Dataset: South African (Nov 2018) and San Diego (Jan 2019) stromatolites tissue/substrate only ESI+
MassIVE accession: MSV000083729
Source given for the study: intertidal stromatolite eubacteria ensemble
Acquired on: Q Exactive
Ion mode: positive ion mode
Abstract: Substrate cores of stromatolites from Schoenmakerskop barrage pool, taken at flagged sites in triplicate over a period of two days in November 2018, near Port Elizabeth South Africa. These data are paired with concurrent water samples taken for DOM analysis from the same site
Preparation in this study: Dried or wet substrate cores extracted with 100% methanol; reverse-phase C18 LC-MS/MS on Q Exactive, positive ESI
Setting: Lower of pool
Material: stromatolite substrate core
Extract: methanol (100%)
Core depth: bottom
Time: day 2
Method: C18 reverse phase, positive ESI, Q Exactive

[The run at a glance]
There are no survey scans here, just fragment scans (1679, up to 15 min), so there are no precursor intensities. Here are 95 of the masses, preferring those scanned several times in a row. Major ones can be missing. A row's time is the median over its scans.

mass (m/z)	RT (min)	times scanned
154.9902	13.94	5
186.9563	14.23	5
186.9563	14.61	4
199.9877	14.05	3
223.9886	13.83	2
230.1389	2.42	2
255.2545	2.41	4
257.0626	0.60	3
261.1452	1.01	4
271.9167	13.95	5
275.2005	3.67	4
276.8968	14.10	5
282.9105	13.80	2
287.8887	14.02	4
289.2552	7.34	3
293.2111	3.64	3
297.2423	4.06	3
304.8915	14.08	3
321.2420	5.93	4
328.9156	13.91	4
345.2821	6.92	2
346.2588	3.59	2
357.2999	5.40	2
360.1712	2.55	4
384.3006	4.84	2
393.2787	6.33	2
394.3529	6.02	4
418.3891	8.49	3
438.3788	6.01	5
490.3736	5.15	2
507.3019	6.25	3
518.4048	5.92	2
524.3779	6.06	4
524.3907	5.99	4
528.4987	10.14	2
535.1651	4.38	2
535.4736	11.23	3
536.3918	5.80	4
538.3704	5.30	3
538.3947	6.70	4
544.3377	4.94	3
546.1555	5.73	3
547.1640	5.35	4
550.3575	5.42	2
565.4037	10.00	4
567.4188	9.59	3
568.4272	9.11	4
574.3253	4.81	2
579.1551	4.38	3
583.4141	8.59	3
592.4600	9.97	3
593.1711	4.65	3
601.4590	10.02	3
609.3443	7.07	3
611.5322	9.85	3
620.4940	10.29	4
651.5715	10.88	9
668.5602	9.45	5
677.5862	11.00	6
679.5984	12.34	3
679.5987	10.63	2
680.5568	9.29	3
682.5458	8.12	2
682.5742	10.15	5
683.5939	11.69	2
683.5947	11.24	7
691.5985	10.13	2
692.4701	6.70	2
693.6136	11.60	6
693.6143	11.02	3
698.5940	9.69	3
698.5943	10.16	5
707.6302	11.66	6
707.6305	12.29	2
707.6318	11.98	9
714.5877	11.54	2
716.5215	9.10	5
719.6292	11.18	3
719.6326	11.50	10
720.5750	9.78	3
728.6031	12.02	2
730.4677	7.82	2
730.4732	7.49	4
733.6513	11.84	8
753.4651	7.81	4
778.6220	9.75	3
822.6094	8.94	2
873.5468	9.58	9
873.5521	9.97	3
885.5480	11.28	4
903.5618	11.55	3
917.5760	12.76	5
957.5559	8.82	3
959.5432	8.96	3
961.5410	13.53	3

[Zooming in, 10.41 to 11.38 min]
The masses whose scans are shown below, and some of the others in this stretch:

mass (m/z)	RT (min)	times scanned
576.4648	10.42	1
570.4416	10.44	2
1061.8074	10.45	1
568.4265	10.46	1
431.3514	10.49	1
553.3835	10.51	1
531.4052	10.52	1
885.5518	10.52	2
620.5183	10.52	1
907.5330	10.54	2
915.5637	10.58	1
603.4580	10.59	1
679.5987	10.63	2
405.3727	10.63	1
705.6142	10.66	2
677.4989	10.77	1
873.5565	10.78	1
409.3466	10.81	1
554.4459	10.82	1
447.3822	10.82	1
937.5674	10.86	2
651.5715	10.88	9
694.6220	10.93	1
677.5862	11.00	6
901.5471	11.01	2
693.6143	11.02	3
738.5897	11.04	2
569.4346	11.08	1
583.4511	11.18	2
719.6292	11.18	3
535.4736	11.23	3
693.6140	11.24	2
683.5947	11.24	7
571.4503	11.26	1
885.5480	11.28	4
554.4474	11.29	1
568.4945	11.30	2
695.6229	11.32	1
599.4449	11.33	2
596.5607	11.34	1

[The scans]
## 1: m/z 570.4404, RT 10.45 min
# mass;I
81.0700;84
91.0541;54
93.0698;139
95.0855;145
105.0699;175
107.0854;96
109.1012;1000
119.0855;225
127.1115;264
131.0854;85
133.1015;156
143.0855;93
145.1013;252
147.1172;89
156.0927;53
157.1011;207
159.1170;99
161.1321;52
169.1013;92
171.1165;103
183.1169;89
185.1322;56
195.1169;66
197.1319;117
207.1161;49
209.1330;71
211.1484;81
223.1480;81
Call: Low-mass fragments fit 171.1165 C13H15+, 169.1013 C13H13+, 161.1321 C12H17+, 159.1170 C12H15+, 157.1011 C12H13+, 147.1172 C11H15+, 145.1013 C11H13+, 143.0855 C11H11+, 133.1015 C10H13+, 131.0854 C10H11+, 127.1115 C8H15O+, 119.0855 C9H11+, 109.1012 C8H13+, 107.0854 C8H11+, 105.0699 C8H9+, 95.0855 C7H11+, 93.0698 C7H9+, 91.0541 C7H7+, 81.0700 C6H9+. No formula scored well. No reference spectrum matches.

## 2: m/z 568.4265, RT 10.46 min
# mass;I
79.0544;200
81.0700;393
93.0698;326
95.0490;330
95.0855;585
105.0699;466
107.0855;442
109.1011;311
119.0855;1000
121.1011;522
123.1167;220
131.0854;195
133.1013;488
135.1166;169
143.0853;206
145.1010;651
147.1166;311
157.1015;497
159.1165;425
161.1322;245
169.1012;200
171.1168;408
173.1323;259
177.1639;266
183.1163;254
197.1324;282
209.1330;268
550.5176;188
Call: Low-mass fragments fit 173.1323 C13H17+, 171.1168 C13H15+, 169.1012 C13H13+, 161.1322 C12H17+, 159.1165 C12H15+, 157.1015 C12H13+, 147.1166 C11H15+, 145.1010 C11H13+, 143.0853 C11H11+, 135.1166 C10H15+, 133.1013 C10H13+, 131.0854 C10H11+, 123.1167 C9H15+, 121.1011 C9H13+, 119.0855 C9H11+, 109.1011 C8H13+, 107.0855 C8H11+, 105.0699 C8H9+, 95.0855 C7H11+, 95.0490 C6H7O+, 93.0698 C7H9+, 81.0700 C6H9+, 79.0544 C6H7+. Candidate ion formulas, none certain: C38H54N3O+ 0.24. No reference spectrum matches.

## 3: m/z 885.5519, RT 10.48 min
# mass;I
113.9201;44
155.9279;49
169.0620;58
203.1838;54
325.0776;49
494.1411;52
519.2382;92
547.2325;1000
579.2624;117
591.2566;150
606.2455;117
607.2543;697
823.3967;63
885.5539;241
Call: [M+H]+ of C55H72N4O6; a weak lead is Pheophytin-b, C=Cc1c(C)c2cc3nc(c4c5[nH]c(cc6nc(cc1[nH]2)C(C=O)=C6CC)c(C)c5C(=O)C4C(=O)OC)C(CCC(=O)OCC=C(C)CCCC(C)CCCC(C)CCCC(C)C)C3C or something close to it. (p = 0.64).
Peak assignments: 519.2382 = C32H31N4O3+; 547.2325 = C33H31N4O4+; 606.2455 = C35H34N4O6+•; 607.2543 = C35H35N4O6+; 885.5539 = C55H73N4O6+ precursor

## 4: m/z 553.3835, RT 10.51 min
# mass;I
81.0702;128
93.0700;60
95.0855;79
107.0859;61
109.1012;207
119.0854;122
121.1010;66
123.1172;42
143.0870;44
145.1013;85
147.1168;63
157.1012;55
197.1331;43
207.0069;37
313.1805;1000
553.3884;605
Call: Low-mass fragments fit 157.1012 C12H13+, 147.1168 C11H15+, 145.1013 C11H13+, 121.1010 C9H13+, 119.0854 C9H11+, 109.1012 C8H13+, 107.0859 C8H11+, 95.0855 C7H11+, 93.0700 C7H9+, 81.0702 C6H9+. No formula scored well. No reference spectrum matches.

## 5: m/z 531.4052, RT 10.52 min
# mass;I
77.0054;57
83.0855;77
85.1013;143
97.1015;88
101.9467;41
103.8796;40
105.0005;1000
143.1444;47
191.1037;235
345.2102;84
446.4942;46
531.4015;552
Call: Low-mass fragments fit 97.1015 C7H13+, 85.1013 C6H13+, 83.0855 C6H11+. No formula scored well. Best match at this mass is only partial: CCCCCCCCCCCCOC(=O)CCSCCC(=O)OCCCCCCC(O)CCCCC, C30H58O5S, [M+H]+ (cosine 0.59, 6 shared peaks).

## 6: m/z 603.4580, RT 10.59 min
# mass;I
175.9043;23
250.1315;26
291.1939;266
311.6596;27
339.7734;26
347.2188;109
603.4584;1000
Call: Best ion formula, uncertain: C35H64NaO6+.
Peak assignments: 291.1939 = C16H28NaO3+; 347.2188 = C19H32NaO4+; 603.4584 = C35H64NaO6+ precursor

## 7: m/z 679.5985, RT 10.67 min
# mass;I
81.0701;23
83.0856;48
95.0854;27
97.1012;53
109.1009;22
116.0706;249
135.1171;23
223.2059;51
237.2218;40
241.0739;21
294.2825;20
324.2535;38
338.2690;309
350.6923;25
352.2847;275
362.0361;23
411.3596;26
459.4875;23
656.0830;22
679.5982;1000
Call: Candidate ion formulas, none certain: C41H79N2O5+ 0.73. Assuming C41H79N2O5+: fragments: 411.3596 C24H47N2O3+, 352.2847 C21H38NO3+, 338.2690 C20H36NO3+, 324.2535 C19H34NO3+, 237.2218 C16H29O+, 223.2059 C15H27O+, 135.1171 C10H15+, 116.0706 C5H10NO2+, 109.1009 C8H13+, 97.1012 C7H13+, 95.0854 C7H11+, 83.0856 C6H11+, 81.0701 C6H9+. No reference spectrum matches.

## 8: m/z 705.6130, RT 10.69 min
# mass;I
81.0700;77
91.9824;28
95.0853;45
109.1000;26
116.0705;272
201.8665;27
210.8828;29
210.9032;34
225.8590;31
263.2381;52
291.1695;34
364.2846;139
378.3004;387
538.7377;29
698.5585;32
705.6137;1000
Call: Candidate ion formulas, none certain: C43H81N2O5+ 0.74. Assuming C43H81N2O5+: fragments: 378.3004 C23H40NO3+, 364.2846 C22H38NO3+, 291.1695 C16H23N2O3+, 116.0705 C5H10NO2+, 95.0853 C7H11+, 81.0700 C6H9+. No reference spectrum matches.

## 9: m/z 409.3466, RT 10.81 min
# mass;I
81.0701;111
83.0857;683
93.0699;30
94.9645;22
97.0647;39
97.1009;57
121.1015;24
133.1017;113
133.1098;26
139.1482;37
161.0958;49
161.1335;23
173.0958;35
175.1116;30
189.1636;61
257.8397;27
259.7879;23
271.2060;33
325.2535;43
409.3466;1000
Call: Ion formula C29H45O+; adduct and structure open. (p = 0.99).
Peak assignments: 81.0701 = C6H9+; 83.0857 = C6H11+; 93.0699 = C7H9+; 97.0647 = C6H9O+; 97.1009 = C7H13+; 133.1017 = C10H13+; 139.1482 = C10H19+; 161.0958 = C11H13O+; 173.0958 = C12H13O+; 175.1116 = C12H15O+; 189.1636 = C14H21+; 271.2060 = C19H27O+; 325.2535 = C23H33O+ (loss of C6H12); 409.3466 = C29H45O+ precursor

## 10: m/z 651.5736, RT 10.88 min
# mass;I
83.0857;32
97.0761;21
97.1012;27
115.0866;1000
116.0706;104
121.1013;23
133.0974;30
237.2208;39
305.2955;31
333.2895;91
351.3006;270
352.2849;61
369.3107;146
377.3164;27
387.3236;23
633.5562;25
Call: Low-mass fragments fit 116.0706 C5H10NO2+, 115.0866 C5H11N2O+. No formula scored well. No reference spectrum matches.

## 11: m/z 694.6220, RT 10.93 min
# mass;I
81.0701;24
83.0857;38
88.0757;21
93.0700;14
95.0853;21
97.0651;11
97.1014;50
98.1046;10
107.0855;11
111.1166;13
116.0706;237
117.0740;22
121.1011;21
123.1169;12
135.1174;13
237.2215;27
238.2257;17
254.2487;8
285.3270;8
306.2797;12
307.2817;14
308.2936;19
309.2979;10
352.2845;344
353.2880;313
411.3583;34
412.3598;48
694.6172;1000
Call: Low-mass fragments fit 121.1011 C9H13+, 116.0706 C5H10NO2+, 97.1014 C7H13+, 95.0853 C7H11+, 88.0757 C4H10NO+, 83.0857 C6H11+, 81.0701 C6H9+. No formula scored well. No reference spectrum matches.

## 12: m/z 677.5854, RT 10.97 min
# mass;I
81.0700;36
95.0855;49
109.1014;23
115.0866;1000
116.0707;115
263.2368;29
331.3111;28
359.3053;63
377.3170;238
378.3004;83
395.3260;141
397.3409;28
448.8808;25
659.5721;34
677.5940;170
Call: Ion C41H77N2O5+, likely [M+H]+ of C41H76N2O5; structure open. (p = 0.92).
Possible structures for C41H76N2O5 [M+H]+ (probability): CCCCCCCCC=CCCCCCCCC(=O)OC(C=CCCCCCCCC)CCCCCCC(=O)NC(CCCN)C(=O)O (0.06); CCCCCCCCC=CCCCCCCCC(=O)OC(CCCCCC=CCCCCCCCC)CC(=O)NC(CCCN)C(=O)O (in silico) (0.05); none of these (0.89)
Peak assignments: 95.0855 = C7H11+; 115.0866 = C5H11N2O+; 116.0707 = C5H10NO2+; 359.3053 = C23H39N2O+; 377.3170 = C23H41N2O2+; 378.3004 = C23H40NO3+; 395.3260 = C23H43N2O3+

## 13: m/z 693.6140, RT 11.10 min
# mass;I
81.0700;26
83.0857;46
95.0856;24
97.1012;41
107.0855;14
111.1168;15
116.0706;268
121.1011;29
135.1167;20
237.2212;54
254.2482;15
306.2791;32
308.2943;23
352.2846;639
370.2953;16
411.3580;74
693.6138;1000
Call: Candidate ion formulas, none certain: C42H81N2O5+ 0.69. Assuming C42H81N2O5+: fragment formulas: 411.3580 C24H47N2O3+, 352.2846 C21H38NO3+, 306.2791 C20H36NO+, 237.2212 C16H29O+, 121.1011 C9H13+, 116.0706 C5H10NO2+, 97.1012 C7H13+, 83.0857 C6H11+, 81.0700 C6H9+. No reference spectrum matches.

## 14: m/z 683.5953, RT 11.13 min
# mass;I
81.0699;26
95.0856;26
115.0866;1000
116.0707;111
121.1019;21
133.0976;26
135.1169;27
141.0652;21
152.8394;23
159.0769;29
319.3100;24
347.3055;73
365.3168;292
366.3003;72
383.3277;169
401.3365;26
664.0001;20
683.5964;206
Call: Ion C40H79N2O6+, likely [M+H]+ of C40H78N2O6; structure open. (p = 0.99). Class: Carboxylic acids and derivatives.
Peak assignments: 115.0866 = C5H11N2O+; 116.0707 = C5H10NO2+; 347.3055 = C22H39N2O+; 365.3168 = C22H41N2O2+; 366.3003 = C22H40NO3+; 383.3277 = C22H43N2O3+; 683.5964 = C40H79N2O6+ precursor

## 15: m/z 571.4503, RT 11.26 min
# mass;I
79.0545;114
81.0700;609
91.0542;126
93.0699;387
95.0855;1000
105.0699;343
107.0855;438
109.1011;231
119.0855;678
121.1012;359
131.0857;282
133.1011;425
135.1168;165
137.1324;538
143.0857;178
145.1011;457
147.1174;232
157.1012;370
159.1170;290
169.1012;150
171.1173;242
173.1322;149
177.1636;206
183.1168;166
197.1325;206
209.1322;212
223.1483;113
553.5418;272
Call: Ion C40H59O2+, likely [M+H]+ of C40H58O2; structure open. (p = 0.81). Class: Prenol lipids.
Peak assignments: 79.0545 = C6H7+; 81.0700 = C6H9+; 91.0542 = C7H7+; 93.0699 = C7H9+; 95.0855 = C7H11+; 105.0699 = C8H9+; 107.0855 = C8H11+; 109.1011 = C8H13+; 119.0855 = C9H11+; 121.1012 = C9H13+; 131.0857 = C10H11+; 133.1011 = C10H13+; 135.1168 = C10H15+; 137.1324 = C10H17+; 143.0857 = C11H11+; 145.1011 = C11H13+; 147.1174 = C11H15+; 157.1012 = C12H13+; 159.1170 = C12H15+; 169.1012 = C13H13+; 171.1173 = C13H15+; 173.1322 = C13H17+; 177.1636 = C13H21+; 183.1168 = C14H15+; 197.1325 = C15H17+; 209.1322 = C16H17+; 223.1483 = C17H19+

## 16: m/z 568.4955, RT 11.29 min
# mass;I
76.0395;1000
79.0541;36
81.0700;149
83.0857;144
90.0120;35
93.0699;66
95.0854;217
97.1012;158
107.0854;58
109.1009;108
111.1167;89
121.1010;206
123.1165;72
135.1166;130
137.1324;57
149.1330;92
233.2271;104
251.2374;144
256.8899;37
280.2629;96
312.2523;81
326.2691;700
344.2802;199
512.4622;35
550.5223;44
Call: Ion C34H66NO5+, likely [M+H]+ of C34H65NO5; structure open. (p = 1.00). Class: Carboxylic acids and derivatives.
Possible structures for C34H65NO5 [M+H]+ (probability): CC(C)CCCCCCCCCCCC(=O)OC(CCCCCCCCCCCC(C)C)CC(=O)NCC(=O)O (0.48); none of these (0.52)
Peak assignments: 76.0395 = C2H6NO2+; 81.0700 = C6H9+; 83.0857 = C6H11+; 93.0699 = C7H9+; 95.0854 = C7H11+; 97.1012 = C7H13+; 107.0854 = C8H11+; 109.1009 = C8H13+; 111.1167 = C8H15+; 121.1010 = C9H13+; 123.1165 = C9H15+; 135.1166 = C10H15+; 137.1324 = C10H17+; 149.1330 = C11H17+; 233.2271 = C17H29+; 251.2374 = C17H31O+; 280.2629 = C18H34NO+; 312.2523 = C18H34NO3+; 326.2691 = C19H36NO3+; 344.2802 = C19H38NO4+

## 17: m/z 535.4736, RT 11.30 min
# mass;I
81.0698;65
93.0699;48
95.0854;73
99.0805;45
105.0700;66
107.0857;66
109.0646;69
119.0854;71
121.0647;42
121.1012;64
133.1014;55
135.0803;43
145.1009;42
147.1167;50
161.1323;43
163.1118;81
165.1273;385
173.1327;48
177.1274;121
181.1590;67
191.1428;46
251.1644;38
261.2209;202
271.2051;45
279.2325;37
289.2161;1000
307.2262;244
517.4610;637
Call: Precursor ion composition C34H63O4+; no structure assigned.
Peak assignments: 81.0698 = C6H9+; 93.0699 = C7H9+; 95.0854 = C7H11+; 99.0805 = C6H11O+; 105.0700 = C8H9+; 107.0857 = C8H11+; 109.0646 = C7H9O+; 119.0854 = C9H11+; 121.0647 = C8H9O+; 121.1012 = C9H13+; 133.1014 = C10H13+; 135.0803 = C9H11O+; 145.1009 = C11H13+; 147.1167 = C11H15+; 161.1323 = C12H17+; 163.1118 = C11H15O+; 165.1273 = C11H17O+; 173.1327 = C13H17+; 177.1274 = C12H17O+; 181.1590 = C12H21O+; 191.1428 = C13H19O+; 261.2209 = C18H29O+; 271.2051 = C19H27O+; 289.2161 = C19H29O2+; 307.2262 = C19H31O3+; 517.4610 = C34H61O3+ (loss of H2O)

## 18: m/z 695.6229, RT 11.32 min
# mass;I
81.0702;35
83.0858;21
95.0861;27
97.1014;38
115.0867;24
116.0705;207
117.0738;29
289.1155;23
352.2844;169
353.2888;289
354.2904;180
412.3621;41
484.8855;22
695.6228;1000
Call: Low-mass fragments fit 116.0705 C5H10NO2+, 115.0867 C5H11N2O+, 97.1014 C7H13+, 95.0861 C7H11+, 83.0858 C6H11+, 81.0702 C6H9+. No formula scored well. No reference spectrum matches.

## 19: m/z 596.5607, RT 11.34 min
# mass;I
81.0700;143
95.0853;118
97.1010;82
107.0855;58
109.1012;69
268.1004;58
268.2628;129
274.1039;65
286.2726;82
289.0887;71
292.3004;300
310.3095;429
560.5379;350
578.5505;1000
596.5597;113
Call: Tentatively the lipid Cer 37:1;O3 (C37H73NO4, [M+H]+). (p = 0.64).
Peak assignments: 81.0700 = C6H9+; 95.0853 = C7H11+; 97.1010 = C7H13+; 107.0855 = C8H11+; 109.1012 = C8H13+; 268.2628 = C17H34NO+; 292.3004 = C20H38N+; 310.3095 = C20H40NO+; 560.5379 = C37H70NO2+ (loss of 2 H2O); 578.5505 = C37H72NO3+ (loss of H2O); 596.5597 = C37H74NO4+ precursor

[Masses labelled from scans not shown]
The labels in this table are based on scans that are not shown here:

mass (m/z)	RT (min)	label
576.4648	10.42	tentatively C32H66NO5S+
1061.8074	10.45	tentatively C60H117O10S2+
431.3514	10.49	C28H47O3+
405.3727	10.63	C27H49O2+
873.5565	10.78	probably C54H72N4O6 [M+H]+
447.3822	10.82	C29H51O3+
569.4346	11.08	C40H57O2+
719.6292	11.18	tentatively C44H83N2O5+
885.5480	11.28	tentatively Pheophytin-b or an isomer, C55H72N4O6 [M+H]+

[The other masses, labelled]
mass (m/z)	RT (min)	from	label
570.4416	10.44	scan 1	unlabelled
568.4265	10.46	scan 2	unlabelled
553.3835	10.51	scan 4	unlabelled
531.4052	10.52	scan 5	unlabelled
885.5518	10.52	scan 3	tentatively Pheophytin-b or an isomer, C55H72N4O6 [M+H]+
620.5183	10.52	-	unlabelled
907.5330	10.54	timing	probably [M+Na]+ of the molecule that gives 885.5518 (tentatively Pheophytin-b or an isomer)
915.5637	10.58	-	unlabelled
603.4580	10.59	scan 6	tentatively C35H64NaO6+
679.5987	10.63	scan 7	unlabelled
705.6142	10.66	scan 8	unlabelled
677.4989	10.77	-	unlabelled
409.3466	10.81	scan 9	C29H45O+
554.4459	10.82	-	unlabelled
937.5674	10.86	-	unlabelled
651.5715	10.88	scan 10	unlabelled
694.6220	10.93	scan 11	unlabelled
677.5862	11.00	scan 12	probably C41H76N2O5 [M+H]+
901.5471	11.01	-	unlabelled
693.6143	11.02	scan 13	unlabelled
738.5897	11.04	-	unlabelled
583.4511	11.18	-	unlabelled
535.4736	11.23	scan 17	C34H63O4+
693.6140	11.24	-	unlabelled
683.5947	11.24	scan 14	probably C40H78N2O6 [M+H]+
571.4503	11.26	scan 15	probably C40H58O2 [M+H]+
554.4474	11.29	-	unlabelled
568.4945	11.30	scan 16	probably C34H65NO5 [M+H]+
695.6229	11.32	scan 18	unlabelled
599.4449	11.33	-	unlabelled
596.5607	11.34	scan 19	tentatively Cer 37:1;O3, C37H73NO4 [M+H]+

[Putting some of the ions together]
- At 10.52 min, 2 masses probably come from one molecule, tentatively Pheophytin-b or an isomer (C55H72N4O6): 885.5518 [M+H]+ and 907.5330 [M+Na]+.